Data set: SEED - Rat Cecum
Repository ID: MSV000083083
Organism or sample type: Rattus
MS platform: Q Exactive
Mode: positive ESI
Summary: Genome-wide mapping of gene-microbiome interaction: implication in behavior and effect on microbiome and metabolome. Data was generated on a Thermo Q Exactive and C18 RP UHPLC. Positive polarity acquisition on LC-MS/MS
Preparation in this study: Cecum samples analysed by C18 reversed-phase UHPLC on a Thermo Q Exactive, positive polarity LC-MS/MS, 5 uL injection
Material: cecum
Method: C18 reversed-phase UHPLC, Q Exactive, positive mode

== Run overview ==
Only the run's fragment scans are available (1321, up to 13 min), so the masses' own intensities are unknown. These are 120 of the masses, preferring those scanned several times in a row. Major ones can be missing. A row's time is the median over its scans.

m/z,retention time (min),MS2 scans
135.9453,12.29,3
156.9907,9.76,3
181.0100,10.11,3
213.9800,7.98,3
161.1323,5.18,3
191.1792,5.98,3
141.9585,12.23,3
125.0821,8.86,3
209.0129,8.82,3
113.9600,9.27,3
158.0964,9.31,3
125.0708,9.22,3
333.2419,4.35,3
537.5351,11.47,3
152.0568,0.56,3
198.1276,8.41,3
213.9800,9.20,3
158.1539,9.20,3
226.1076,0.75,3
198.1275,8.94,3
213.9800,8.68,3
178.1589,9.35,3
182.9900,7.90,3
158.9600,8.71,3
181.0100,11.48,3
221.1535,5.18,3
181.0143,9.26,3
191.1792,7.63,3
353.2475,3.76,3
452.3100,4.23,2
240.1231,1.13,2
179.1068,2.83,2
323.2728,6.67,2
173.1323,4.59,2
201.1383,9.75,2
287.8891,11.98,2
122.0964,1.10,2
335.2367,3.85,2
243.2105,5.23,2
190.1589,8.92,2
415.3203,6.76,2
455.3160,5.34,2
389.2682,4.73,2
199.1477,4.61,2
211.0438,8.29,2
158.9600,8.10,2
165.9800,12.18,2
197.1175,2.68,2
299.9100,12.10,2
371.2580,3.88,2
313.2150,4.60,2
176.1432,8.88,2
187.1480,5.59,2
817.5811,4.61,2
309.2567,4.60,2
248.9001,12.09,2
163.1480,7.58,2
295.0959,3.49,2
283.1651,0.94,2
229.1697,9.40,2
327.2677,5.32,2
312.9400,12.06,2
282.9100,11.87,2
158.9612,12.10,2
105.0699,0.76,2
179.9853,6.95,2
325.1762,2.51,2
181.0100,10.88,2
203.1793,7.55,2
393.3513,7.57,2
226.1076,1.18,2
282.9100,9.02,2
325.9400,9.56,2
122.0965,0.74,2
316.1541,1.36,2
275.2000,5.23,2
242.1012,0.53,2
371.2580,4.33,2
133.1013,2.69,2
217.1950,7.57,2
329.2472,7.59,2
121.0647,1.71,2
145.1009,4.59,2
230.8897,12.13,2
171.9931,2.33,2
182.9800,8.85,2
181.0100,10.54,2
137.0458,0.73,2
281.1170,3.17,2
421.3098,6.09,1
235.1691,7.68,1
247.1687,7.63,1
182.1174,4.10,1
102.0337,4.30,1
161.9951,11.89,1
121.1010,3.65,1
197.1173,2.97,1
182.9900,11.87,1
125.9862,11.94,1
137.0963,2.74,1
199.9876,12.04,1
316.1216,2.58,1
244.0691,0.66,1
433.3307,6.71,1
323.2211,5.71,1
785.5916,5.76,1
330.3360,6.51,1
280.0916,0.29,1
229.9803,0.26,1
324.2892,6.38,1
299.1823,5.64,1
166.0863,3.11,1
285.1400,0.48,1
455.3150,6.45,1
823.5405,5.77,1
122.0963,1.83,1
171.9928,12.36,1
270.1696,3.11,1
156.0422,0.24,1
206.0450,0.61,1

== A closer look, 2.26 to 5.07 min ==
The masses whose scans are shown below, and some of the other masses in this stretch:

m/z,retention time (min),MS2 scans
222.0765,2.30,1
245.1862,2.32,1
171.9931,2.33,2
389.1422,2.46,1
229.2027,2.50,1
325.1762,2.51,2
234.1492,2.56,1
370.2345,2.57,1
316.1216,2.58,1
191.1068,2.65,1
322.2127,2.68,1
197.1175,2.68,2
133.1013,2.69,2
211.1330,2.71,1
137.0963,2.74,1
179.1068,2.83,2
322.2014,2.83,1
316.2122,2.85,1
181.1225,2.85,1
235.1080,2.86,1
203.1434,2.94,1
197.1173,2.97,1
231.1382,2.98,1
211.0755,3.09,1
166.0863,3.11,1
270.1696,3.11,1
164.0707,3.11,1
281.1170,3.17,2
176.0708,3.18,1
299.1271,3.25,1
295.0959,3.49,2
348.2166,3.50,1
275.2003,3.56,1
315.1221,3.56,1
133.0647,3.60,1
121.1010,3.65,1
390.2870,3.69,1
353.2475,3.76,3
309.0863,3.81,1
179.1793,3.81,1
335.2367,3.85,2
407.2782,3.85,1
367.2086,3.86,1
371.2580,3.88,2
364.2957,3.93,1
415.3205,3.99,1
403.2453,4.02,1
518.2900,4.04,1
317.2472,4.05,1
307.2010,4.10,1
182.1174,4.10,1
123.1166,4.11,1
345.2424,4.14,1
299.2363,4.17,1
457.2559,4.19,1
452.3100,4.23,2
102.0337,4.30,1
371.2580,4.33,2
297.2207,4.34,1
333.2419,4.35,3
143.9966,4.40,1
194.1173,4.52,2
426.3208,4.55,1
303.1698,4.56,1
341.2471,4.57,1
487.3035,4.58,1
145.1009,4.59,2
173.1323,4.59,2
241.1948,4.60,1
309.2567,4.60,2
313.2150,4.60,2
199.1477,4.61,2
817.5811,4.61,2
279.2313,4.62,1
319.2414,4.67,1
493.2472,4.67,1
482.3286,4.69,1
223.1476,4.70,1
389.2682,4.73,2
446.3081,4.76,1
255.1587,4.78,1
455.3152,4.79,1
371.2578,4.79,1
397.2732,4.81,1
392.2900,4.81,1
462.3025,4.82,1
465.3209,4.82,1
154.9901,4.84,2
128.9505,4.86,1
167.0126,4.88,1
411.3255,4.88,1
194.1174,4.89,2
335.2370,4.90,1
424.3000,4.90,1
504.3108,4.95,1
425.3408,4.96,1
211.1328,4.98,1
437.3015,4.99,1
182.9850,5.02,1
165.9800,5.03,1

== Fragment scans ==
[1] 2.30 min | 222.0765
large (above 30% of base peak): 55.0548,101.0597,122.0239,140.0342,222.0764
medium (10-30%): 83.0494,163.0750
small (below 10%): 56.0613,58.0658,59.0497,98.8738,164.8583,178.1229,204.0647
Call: Formula only (level 4): C11H11NO4, [M+H]+.
Peaks:
- 222.0764: C11H12NO4+ precursor
- 204.0647: C11H10NO3+ (loss of H2O)
- 163.0750: C10H11O2+ (loss of CHNO2)
- 140.0342: C6H6NO3+ (loss of C5H6O)
- 122.0239: C6H4NO2+ (loss of C5H8O2)
- 101.0597: C5H9O2+ (loss of C6H3NO2)
- 83.0494: C5H7O+ (loss of C6H5NO3)
- 59.0497: C3H7O+ (loss of C8H5NO3)
- 58.0658: C3H8N+ (loss of C8H4O4)
- 55.0548: C4H7+ (loss of C7H5NO4)

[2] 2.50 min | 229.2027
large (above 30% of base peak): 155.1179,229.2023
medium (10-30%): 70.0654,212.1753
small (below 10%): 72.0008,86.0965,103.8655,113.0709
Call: Likely formula C11H24N4O ([M+H]+, ion C11H25N4O+). Estimated probability 0.90.
Ranked candidates for C11H24N4O [M+H]+:
- NCCCNCCCCN1CCCNC1=O (in silico), p=0.15
- N-(3-aminopropyl)-N'-(3-isocyanatopropyl)butane-1,4-diamine, NCCCNCCCCNCCCN=C=O, p=0.03
- something else, p=0.82
Peaks:
- 229.2023: C11H25N4O+ precursor
- 212.1753: C11H22N3O+ (loss of NH3)
- 155.1179: C8H15N2O+ (loss of C3H10N2)
- 113.0709: C5H9N2O+ (loss of C6H16N2)
- 86.0965: C5H12N+ (loss of C6H13N3O)
- 70.0654: C4H8N+ (loss of C7H17N3O)

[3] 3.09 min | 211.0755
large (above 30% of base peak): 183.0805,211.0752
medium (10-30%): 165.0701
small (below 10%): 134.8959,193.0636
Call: The ion is C14H11O2+. Estimated probability 0.98.
Peaks:
- 211.0752: C14H11O2+ precursor
- 183.0805: C13H11O+ (loss of CO)
- 165.0701: C13H9+ (loss of CH2O2)

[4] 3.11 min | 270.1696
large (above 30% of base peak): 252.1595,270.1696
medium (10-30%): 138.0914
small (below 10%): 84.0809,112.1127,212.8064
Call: The ion is C14H24NO4+. Estimated probability 0.90.
Peaks:
- 270.1696: C14H24NO4+ precursor
- 252.1595: C14H22NO3+ (loss of H2O)
- 138.0914: C8H12NO+ (loss of C6H12O3)
- 112.1127: C7H14N+ (loss of C7H10O4)
- 84.0809: C5H10N+ (loss of C9H14O4)

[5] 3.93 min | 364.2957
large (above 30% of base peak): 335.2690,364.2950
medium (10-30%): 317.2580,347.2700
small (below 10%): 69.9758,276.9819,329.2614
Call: The ion is C21H38N3O2+. Estimated probability 0.99.
Peaks:
- 364.2950: C21H38N3O2+ precursor
- 347.2700: C21H35N2O2+ (loss of NH3)
- 335.2690: C20H35N2O2+ (loss of CH3N)
- 317.2580: C20H33N2O+ (loss of CH5NO)

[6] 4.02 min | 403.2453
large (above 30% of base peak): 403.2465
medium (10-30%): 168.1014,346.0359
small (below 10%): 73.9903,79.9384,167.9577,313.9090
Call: Best ion formula, uncertain: C22H36NaO5+. Possibly formed in the source.

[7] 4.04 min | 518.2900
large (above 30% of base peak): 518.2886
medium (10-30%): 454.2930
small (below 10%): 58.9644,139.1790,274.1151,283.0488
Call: Best ion formula, uncertain: C27H45NNaO5S+. Estimated probability 0.59.
Peaks:
- 518.2886: C27H45NNaO5S+ precursor
- 454.2930: C26H41NNaO4+ (loss of CH4OS)
- 283.0488: C10H14NNaO5S+•

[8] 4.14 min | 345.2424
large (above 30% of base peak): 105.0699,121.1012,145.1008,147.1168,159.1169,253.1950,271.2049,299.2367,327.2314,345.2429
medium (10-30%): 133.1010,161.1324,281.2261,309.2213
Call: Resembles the [M+H-H2O]+ spectrum of 7-hydroxy-10-(hydroxymethyl)-4,8,11,15-tetramethylbicyclo[11.2.0]pentadeca-4,8,14-trien-6-one (CC1=CC(=O)C(O)C(C)=CC(CO)C(C)CC2C=C(C)C2CC1, m/z 301.2162); the precursor differs by +C2H4O. That gives C22H33O3+. The scaffold is a hypothesis.
Peaks:
- 345.2429: C22H33O3+ precursor
- 327.2314: C22H31O2+ (loss of H2O)
- 309.2213: C22H29O+ (loss of 2 H2O)
- 299.2367: C21H31O+ (loss of CH2O2)
- 161.1324: C12H17+ (loss of C10H16O3)
- 159.1169: C12H15+ (loss of C10H18O3)
- 147.1168: C11H15+ (loss of C11H18O3)
- 145.1008: C11H13+
- 133.1010: C10H13+
- 121.1012: C9H13+
- 105.0699: C8H9+

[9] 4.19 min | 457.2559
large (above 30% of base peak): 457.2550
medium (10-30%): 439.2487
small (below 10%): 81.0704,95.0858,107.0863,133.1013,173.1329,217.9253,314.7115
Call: The ion is C25H38NaO6+. This scan alone may not settle the call.

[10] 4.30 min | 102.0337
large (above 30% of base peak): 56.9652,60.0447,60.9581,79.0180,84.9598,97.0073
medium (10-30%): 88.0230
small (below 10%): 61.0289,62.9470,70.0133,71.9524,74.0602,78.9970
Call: No formula scored well. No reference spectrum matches.

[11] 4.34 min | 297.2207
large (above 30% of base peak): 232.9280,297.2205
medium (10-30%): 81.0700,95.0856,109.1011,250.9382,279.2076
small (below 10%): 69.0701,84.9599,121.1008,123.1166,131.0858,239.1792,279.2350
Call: The ion is C21H29O+. This scan alone may not settle the call.

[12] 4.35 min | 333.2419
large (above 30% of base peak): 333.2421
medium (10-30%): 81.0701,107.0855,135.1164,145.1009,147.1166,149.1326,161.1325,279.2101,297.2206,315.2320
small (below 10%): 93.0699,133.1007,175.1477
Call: [M+H]+ of C21H32O3; a weak lead is Alfaxalone, CC(=O)C1CCC2C3CCC4CC(O)CCC4(C)C3C(=O)CC12C or something close to it. Estimated probability 0.67. Class: Steroids and steroid derivatives.
Ranked candidates for C21H32O3 [M+H]+:
- Alfaxalone, CC(=O)C1CCC2C3CCC4CC(O)CCC4(C)C3C(=O)CC12C, p=0.45
- CC(=O)C1CCC2C3CCC4CC(O)CCC4(C)C3C3OC3C12C, p=0.07
- CC(=O)C1CCC2C3CCC4CC(O)CCC4(C)C34OC4CC12C, p=0.05
- CC1OC2C(=O)C3C(CCC4CC(O)CCC43C)C3CCC1C23C, p=0.05
- CC(=O)C1CCC2C3CCC4CCC(O)CC4(C)C3C(=O)CC12C, p=0.05
- something else, p=0.33
Peaks:
- 333.2421: C21H33O3+ precursor
- 315.2320: C21H31O2+ (loss of H2O)
- 297.2206: C21H29O+ (loss of 2 H2O)
- 279.2101: C21H27+ (loss of 3 H2O)
- 175.1477: C13H19+ (loss of C8H14O3)
- 161.1325: C12H17+ (loss of C9H16O3)
- 149.1326: C11H17+ (loss of C10H16O3)
- 147.1166: C11H15+ (loss of C10H18O3)
- 145.1009: C11H13+ (loss of C10H20O3)
- 135.1164: C10H15+ (loss of C11H18O3)
- 133.1007: C10H13+
- 107.0855: C8H11+
- 93.0699: C7H9+
- 81.0701: C6H9+

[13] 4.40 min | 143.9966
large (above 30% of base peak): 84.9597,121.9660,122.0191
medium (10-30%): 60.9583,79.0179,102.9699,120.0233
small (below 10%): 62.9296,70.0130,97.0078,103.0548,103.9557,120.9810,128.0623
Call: Reads as inorganic or metal-containing ion. This scan alone may not settle the call. Estimated probability 0.78.

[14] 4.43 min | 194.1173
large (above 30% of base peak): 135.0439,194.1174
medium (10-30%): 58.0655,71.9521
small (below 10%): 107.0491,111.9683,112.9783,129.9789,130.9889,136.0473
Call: Likely formula C11H16NO2 ([M]+, ion C11H16NO2+). Estimated probability 0.81.
Ranked candidates for C11H16NO2 [M]+:
- (4-carboxyphenyl)methyl-trimethylazanium, C[N+](C)(C)Cc1ccc(C(=O)O)cc1, p=0.48
- (3-carboxyphenyl)methyl-trimethylazanium, C[N+](C)(C)Cc1cccc(C(=O)O)c1, p=0.03
- something else, p=0.49
Peaks:
- 194.1174: C11H16NO2+ precursor
- 135.0439: C8H7O2+ (loss of C3H9N)
- 107.0491: C7H7O+ (loss of C4H9NO)
- 58.0655: C3H8N+ (loss of C8H8O2)

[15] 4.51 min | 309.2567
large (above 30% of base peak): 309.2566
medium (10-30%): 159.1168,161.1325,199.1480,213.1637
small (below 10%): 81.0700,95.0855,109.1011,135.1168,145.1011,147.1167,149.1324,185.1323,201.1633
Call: Best ion formula, uncertain: C23H33+. Another ion of the same compound would help confirm this. Estimated probability 0.89.
Peaks:
- 309.2566: C23H33+ precursor
- 213.1637: C16H21+ (loss of C7H12)
- 201.1633: C15H21+ (loss of C8H12)
- 199.1480: C15H19+ (loss of C8H14)
- 185.1323: C14H17+ (loss of C9H16)
- 161.1325: C12H17+ (loss of C11H16)
- 159.1168: C12H15+ (loss of C11H18)
- 149.1324: C11H17+ (loss of C12H16)
- 147.1167: C11H15+ (loss of C12H18)
- 145.1011: C11H13+ (loss of C12H20)
- 135.1168: C10H15+ (loss of C13H18)
- 109.1011: C8H13+
- 95.0855: C7H11+
- 81.0700: C6H9+

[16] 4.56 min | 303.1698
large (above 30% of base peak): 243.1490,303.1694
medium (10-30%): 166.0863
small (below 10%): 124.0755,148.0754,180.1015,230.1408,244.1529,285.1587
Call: [M+H]+ of C17H22N2O3; a weak lead is CCC1=C(C)C(=O)NC1=Cc1[nH]c(C)c(CCC(=O)O)c1C or something close to it. Estimated probability 0.52.
Ranked candidates for C17H22N2O3 [M+H]+:
- CCC1=C(C)C(=O)NC1=Cc1[nH]c(C)c(CCC(=O)O)c1C, p=0.29
- CCC1=C(CC)C(=Cc2[nH]cc(CCC(=O)O)c2C)NC1=O, p=0.05
- CCC1=C(C)C(=O)NC1=Cc1cc(C)c(CCCC(=O)O)[nH]1, p=0.04
- something else, p=0.62
Peaks:
- 303.1694: C17H23N2O3+ precursor
- 243.1490: C15H19N2O+ (loss of C2H4O2)
- 180.1015: C10H14NO2+ (loss of C7H9NO)
- 166.0863: C9H12NO2+ (loss of C8H11NO)
- 148.0754: C9H10NO+ (loss of C8H13NO2)
- 124.0755: C7H10NO+ (loss of C10H13NO2)

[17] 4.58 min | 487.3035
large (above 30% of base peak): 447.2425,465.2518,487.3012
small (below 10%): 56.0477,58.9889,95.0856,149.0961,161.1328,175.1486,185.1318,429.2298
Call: Fragments with one fitting formula: 161.1328 C12H17+, 149.0961 C10H13O+. No formula scored well. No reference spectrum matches.

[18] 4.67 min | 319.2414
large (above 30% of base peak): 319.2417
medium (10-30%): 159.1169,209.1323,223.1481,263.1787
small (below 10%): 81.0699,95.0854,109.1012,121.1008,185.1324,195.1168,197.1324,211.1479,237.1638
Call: Best ion formula, uncertain: C24H31+. Estimated probability 0.77.
Peaks:
- 319.2417: C24H31+ precursor
- 263.1787: C20H23+ (loss of C4H8)
- 237.1638: C18H21+ (loss of C6H10)
- 223.1481: C17H19+ (loss of C7H12)
- 211.1479: C16H19+ (loss of C8H12)
- 209.1323: C16H17+ (loss of C8H14)
- 197.1324: C15H17+ (loss of C9H14)
- 195.1168: C15H15+ (loss of C9H16)
- 185.1324: C14H17+ (loss of C10H14)
- 159.1169: C12H15+ (loss of C12H16)
- 121.1008: C9H13+ (loss of C15H18)
- 109.1012: C8H13+
- 95.0854: C7H11+
- 81.0699: C6H9+

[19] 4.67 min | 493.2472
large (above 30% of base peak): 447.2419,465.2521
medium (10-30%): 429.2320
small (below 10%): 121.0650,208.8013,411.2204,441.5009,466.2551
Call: Precursor loses CO to 465.2521, CH2O2 to 447.2419, CH2O2 + H2O to 429.2320. Fragments with one fitting formula: 121.0650 C8H9O+. Tentative formulas, best first: C32H33N2O3+ 0.48; C23H43O7P2+ 0.29; C24H37N4O5S+ 0.09. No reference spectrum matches.

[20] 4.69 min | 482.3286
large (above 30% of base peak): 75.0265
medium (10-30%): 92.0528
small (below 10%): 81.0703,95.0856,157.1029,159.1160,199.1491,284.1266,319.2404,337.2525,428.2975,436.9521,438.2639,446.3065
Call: [M+H]+ of C27H47NO4S; a weak lead is CSCCNC(=O)CCC(C)C1CCC2C3C(O)C(O)C4CC(O)CCC4(C)C3CCC12C or something close to it. Estimated probability 0.51.
Ranked candidates for C27H47NO4S [M+H]+:
- CSCCNC(=O)CCC(C)C1CCC2C3C(O)C(O)C4CC(O)CCC4(C)C3CCC12C, p=0.41
- CSCCNC(=O)CCC(C)C1CCC2C3C(O)CC4CC(O)CCC4(C)C3CC(O)C12C, p=0.23
- something else, p=0.36
Peaks:
- 92.0528: C3H10NS+
- 75.0265: C3H7S+

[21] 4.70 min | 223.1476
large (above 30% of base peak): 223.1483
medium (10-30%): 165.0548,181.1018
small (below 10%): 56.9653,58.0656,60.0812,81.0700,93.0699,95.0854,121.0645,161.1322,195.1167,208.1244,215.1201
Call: Best ion formula, uncertain: C17H19+. This spectrum alone may not be enough to confirm it.

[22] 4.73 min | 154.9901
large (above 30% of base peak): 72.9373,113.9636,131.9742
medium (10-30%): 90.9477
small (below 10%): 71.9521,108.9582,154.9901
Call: Reads as inorganic or metal-containing ion. Estimated probability 0.80.

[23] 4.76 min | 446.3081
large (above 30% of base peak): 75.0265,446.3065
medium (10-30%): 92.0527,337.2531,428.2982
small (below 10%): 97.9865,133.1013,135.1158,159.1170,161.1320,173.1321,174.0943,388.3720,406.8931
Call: Elutes with scan 20, and together they fit one molecule, C27H47NO4S, as [M+H]+ there and [M+H-2H2O]+ here. The ion is then C27H44NO2S+.
Ranked candidates for C27H45NO3S [M+H-H2O]+:
- CSCCNC(=O)CCC(C)C1CCC2C3C(=O)CC4CC(O)CCC4(C)C3CCC12C (in silico), p=0.14
- something else, p=0.86
Peaks:
- 446.3065: C27H44NO2S+ precursor
- 428.2982: C27H42NOS+ (loss of H2O)
- 337.2531: C24H33O+
- 174.0943: C8H16NOS+
- 173.1321: C13H17+
- 161.1320: C12H17+
- 159.1170: C12H15+
- 135.1158: C10H15+
- 133.1013: C10H13+
- 92.0527: C3H10NS+
- 75.0265: C3H7S+

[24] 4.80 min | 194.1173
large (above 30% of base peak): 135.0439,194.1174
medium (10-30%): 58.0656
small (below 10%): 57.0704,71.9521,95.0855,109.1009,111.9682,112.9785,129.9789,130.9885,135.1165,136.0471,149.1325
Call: Likely formula C11H16NO2 ([M]+, ion C11H16NO2+). Estimated probability 0.79.
Ranked candidates for C11H16NO2 [M]+:
- (4-carboxyphenyl)methyl-trimethylazanium, C[N+](C)(C)Cc1ccc(C(=O)O)cc1, p=0.48
- (3-carboxyphenyl)methyl-trimethylazanium, C[N+](C)(C)Cc1cccc(C(=O)O)c1, p=0.03
- something else, p=0.49
Peaks:
- 194.1174: C11H16NO2+ precursor
- 135.1165: C10H15+ (loss of CHNO2)
- 135.0439: C8H7O2+ (loss of C3H9N)
- 109.1009: C8H13+ (loss of C3H3NO2)
- 58.0656: C3H8N+ (loss of C8H8O2)
- 57.0704: C4H9+ (loss of C7H7NO2)

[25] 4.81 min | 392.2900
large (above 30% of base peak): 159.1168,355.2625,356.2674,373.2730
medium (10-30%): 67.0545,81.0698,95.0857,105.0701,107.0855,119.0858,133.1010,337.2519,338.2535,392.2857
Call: Fragments with one fitting formula: 159.1168 C12H15+, 133.1010 C10H13+, 119.0858 C9H11+, 107.0855 C8H11+, 105.0701 C8H9+, 95.0857 C7H11+, 81.0698 C6H9+, 67.0545 C5H7+. No formula scored well. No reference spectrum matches.

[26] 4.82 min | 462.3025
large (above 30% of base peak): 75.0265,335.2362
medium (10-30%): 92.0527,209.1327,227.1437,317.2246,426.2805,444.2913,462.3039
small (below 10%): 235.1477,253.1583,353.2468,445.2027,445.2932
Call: [M+H-H2O]+ of C27H45NO4S; best candidate, uncertain: CSCCNC(=O)CCC(C)C1CCC2C3C(=O)CC4CC(O)CCC4(C)C3CC(O)C12C. Estimated probability 0.58.
Ranked candidates for C27H45NO4S [M+H-H2O]+:
- CSCCNC(=O)CCC(C)C1CCC2C3C(=O)CC4CC(O)CCC4(C)C3CC(O)C12C, p=0.58
- something else, p=0.42
Peaks:
- 462.3039: C27H44NO3S+ precursor
- 444.2913: C27H42NO2S+ (loss of H2O)
- 426.2805: C27H40NOS+ (loss of 2 H2O)
- 353.2468: C24H33O2+
- 335.2362: C24H31O+
- 253.1583: C18H21O+
- 235.1477: C18H19+
- 227.1437: C16H19O+
- 209.1327: C16H17+
- 92.0527: C3H10NS+
- 75.0265: C3H7S+

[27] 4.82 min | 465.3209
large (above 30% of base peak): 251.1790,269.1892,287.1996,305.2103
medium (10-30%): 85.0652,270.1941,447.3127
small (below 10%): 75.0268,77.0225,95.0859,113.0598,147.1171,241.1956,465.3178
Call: Likely formula C27H44O6 ([M+H]+, ion C27H45O6+). Estimated probability 0.93. Class: Steroids and steroid derivatives.
Ranked candidates for C27H44O6 [M+H]+:
- atroviolacegenin, CC1C2C(CC3C4CC(O)C5CC(O)C(O)CC5(C)C4CCC32C)OC12CCC(CO)CO2, p=0.30
- something else, p=0.70
Peaks:
- 465.3178: C27H45O6+ precursor
- 305.2103: C19H29O3+ (loss of C8H16O3)
- 287.1996: C19H27O2+ (loss of C8H18O4)
- 251.1790: C19H23+
- 241.1956: C18H25+
- 147.1171: C11H15+
- 113.0598: C6H9O2+
- 95.0859: C7H11+
- 85.0652: C5H9O+
- 77.0225: C2H5O3+

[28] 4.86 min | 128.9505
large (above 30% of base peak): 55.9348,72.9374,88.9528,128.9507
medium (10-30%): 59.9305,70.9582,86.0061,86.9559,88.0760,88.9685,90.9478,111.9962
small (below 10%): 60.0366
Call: Reads as inorganic or metal-containing ion. Estimated probability 0.80.

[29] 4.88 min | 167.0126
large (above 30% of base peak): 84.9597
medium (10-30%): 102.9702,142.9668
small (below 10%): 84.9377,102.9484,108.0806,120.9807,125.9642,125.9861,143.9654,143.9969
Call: Reads as inorganic or metal-containing ion. Estimated probability 0.80.

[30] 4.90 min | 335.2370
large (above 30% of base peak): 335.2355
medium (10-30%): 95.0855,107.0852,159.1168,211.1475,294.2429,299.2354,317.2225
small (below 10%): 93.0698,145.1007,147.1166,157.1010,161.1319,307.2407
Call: Best ion formula, uncertain: C24H31O+. Estimated probability 0.74.
Ranked candidates for C24H34O3 [M+H-2H2O]+:
- 3beta-Hydroxychola-5,16,22-trien-24-oic Acid, CC(C=CC(=O)O)C1=CCC2C3CC=C4CC(O)CCC4(C)C3CCC12C, p=0.12
- C=C1C(=O)OCC1C1CC=C2C3CCC4CC(O)CCC4(C)C3CCC21C, p=0.03
- something else, p=0.85
Peaks:
- 335.2355: C24H31O+ precursor
- 307.2407: C23H31+ (loss of CO)
- 211.1475: C16H19+ (loss of C8H12O)
- 161.1319: C12H17+ (loss of C12H14O)
- 159.1168: C12H15+ (loss of C12H16O)
- 157.1010: C12H13+ (loss of C12H18O)
- 147.1166: C11H15+ (loss of C13H16O)
- 145.1007: C11H13+ (loss of C13H18O)
- 107.0852: C8H11+
- 95.0855: C7H11+
- 93.0698: C7H9+

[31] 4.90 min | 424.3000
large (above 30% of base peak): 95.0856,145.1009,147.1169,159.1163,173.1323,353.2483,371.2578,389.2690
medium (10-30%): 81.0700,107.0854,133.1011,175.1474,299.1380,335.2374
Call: Fragments with one fitting formula: 173.1323 C13H17+, 159.1163 C12H15+, 147.1169 C11H15+, 145.1009 C11H13+, 133.1011 C10H13+, 107.0854 C8H11+, 95.0856 C7H11+, 81.0700 C6H9+. No formula scored well. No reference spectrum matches.

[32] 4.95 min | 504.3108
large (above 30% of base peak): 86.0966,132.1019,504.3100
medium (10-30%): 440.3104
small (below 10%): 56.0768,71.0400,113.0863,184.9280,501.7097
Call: The ion is C27H47NNaO4S+. This scan alone may not settle the call. Estimated probability 0.92.
Peaks:
- 504.3100: C27H47NNaO4S+ precursor
- 132.1019: C6H14NO2+
- 86.0966: C5H12N+

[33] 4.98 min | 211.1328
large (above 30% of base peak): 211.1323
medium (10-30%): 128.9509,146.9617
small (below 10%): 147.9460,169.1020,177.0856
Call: Best ion formula, uncertain: C12H19O3+. This scan alone may not settle the call.

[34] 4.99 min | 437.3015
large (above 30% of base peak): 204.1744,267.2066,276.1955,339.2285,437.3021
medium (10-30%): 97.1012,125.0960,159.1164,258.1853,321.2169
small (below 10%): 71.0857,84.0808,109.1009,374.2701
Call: Best ion formula, uncertain: C24H41N2O5+. Estimated probability 0.64.
Peaks:
- 437.3021: C24H41N2O5+ precursor
- 374.2701: C23H36NO3+ (loss of CH5NO2)
- 339.2285: C18H31N2O4+ (loss of C6H10O)
- 321.2169: C18H29N2O3+ (loss of C6H12O2)
- 276.1955: C17H26NO2+ (loss of C7H15NO3)
- 267.2066: C15H27N2O2+ (loss of C9H14O3)
- 258.1853: C17H24NO+ (loss of C7H17NO4)
- 204.1744: C14H22N+
- 159.1164: C12H15+
- 125.0960: C8H13O+
- 109.1009: C8H13+
- 97.1012: C7H13+
- 84.0808: C5H10N+
- 71.0857: C5H11+

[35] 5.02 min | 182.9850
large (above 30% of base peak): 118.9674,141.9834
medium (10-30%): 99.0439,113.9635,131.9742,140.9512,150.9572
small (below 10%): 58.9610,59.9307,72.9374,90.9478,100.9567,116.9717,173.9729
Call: Reads as inorganic or metal-containing ion. Estimated probability 0.80.

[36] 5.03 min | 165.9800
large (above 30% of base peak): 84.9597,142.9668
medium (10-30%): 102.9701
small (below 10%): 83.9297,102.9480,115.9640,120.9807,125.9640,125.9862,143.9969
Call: Reads as inorganic or metal-containing ion. Estimated probability 0.80.

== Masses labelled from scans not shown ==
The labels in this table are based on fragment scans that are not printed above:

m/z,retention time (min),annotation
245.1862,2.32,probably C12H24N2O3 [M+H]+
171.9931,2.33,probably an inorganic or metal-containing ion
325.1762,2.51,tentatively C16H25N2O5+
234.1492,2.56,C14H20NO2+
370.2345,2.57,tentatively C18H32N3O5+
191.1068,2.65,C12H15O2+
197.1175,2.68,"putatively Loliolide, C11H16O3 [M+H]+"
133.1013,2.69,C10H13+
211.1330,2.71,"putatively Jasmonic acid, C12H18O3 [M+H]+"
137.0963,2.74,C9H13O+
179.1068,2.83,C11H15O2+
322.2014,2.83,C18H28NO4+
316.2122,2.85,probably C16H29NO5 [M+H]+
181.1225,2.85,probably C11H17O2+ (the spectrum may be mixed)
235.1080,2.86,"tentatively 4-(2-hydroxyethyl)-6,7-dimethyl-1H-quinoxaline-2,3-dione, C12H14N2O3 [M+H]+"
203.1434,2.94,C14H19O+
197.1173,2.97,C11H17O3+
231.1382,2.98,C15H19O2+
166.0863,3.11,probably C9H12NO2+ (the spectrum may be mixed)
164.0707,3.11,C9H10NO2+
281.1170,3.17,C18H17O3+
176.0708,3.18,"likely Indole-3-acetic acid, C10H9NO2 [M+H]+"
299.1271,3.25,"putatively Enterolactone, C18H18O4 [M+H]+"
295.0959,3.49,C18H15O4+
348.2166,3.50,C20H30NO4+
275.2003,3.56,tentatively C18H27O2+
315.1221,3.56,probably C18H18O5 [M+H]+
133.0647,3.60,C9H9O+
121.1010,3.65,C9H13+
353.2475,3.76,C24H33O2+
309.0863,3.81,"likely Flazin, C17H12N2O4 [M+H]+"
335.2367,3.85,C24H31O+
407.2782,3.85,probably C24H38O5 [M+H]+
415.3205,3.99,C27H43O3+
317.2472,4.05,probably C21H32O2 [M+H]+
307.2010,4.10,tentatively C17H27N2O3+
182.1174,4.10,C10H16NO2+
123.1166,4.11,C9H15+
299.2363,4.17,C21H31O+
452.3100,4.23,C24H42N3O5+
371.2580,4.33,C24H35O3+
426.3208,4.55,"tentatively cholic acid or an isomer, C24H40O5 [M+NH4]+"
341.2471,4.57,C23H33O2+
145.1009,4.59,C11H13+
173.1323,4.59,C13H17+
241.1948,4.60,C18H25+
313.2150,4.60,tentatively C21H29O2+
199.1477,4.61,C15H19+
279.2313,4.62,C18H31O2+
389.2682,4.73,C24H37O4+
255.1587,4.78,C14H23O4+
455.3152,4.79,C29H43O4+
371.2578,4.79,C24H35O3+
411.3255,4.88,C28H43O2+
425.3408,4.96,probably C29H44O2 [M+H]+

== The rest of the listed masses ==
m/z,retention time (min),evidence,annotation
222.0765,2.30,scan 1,probably C11H11NO4 [M+H]+
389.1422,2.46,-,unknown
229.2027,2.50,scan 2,probably C11H24N4O [M+H]+
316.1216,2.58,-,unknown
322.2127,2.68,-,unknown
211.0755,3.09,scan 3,C14H11O2+
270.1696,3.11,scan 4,C14H24NO4+
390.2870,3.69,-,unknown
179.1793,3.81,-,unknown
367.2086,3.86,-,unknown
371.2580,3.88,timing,probably [M+H-2H2O]+ of the molecule that gives 407.2782 (C24H38O5)
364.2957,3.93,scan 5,C21H38N3O2+
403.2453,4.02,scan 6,tentatively C22H36NaO5+
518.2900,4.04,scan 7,tentatively C27H45NNaO5S+
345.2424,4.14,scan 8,C22H33O3+
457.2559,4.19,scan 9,probably C25H38NaO6+
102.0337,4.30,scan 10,unknown
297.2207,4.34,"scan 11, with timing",probably [M+H-2H2O]+ of the molecule that gives 333.2419 (tentatively Alfaxalone or an isomer)
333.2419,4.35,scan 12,"tentatively Alfaxalone or an isomer, C21H32O3 [M+H]+"
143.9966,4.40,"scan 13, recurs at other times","probably an inorganic or metal-containing ion (perhaps background, or a peak's tail)"
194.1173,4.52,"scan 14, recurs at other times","probably C11H16NO2 [M]+ (perhaps background, or a peak's tail)"
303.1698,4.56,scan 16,"tentatively CCC1=C(C)C(=O)NC1=Cc1[nH]c(C)c(CCC(=O)O)c1C or an isomer, C17H22N2O3 [M+H]+"
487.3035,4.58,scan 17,unknown
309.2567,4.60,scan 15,tentatively C23H33+
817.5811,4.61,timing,probably [2M+H]+ of the molecule that gives 426.3208 (tentatively cholic acid or an isomer)
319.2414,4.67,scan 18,tentatively C24H31+
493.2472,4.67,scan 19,unknown
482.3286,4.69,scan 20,"tentatively CSCCNC(=O)CCC(C)C1CCC2C3C(O)C(O)C4CC(O)CCC4(C)C3CCC12C or an isomer, C27H47NO4S [M+H]+"
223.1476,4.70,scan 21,tentatively C17H19+
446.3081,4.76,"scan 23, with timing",probably [M+H-2H2O]+ of the molecule that gives 482.3286 (C27H47NO4S)
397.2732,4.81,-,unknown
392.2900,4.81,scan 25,unknown
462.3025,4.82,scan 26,"tentatively CSCCNC(=O)CCC(C)C1CCC2C3C(=O)CC4CC(O)CCC4(C)C3CC(O)C12C, C27H45NO4S [M+H-H2O]+"
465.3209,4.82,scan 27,probably C27H44O6 [M+H]+
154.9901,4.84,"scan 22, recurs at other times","probably an inorganic or metal-containing ion (perhaps background, or a peak's tail)"
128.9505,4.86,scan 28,probably an inorganic or metal-containing ion
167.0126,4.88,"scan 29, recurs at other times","probably an inorganic or metal-containing ion (perhaps background, or a peak's tail)"
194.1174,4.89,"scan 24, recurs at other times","probably C11H16NO2 [M]+ (perhaps background, or a peak's tail)"
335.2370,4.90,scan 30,tentatively C24H31O+
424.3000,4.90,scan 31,unknown
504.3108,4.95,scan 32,probably C27H47NNaO4S+
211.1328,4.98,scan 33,tentatively C12H19O3+
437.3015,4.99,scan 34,tentatively C24H41N2O5+
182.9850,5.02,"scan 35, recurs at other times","probably an inorganic or metal-containing ion (perhaps background, or a peak's tail)"
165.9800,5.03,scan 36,probably an inorganic or metal-containing ion

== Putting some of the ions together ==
- At 3.85 min, 2 masses probably come from one molecule, C24H38O5: 407.2782 [M+H]+ and 371.2580 [M+H-2H2O]+.
- At 4.35 min, 2 masses probably come from one molecule, tentatively Alfaxalone or an isomer (C21H32O3): 333.2419 [M+H]+ and 297.2207 [M+H-2H2O]+.
- At 4.55 min, 2 masses probably come from one molecule, tentatively cholic acid or an isomer (C24H40O5): 426.3208 [M+NH4]+ and 817.5811 [2M+H]+.
- At 4.69 min, 2 masses probably come from one molecule, tentatively CSCCNC(=O)CCC(C)C1CCC2C3C(O)C(O)C4CC(O)CCC4(C)C3CCC12C or an isomer (C27H47NO4S): 482.3286 [M+H]+ and 446.3081 [M+H-2H2O]+.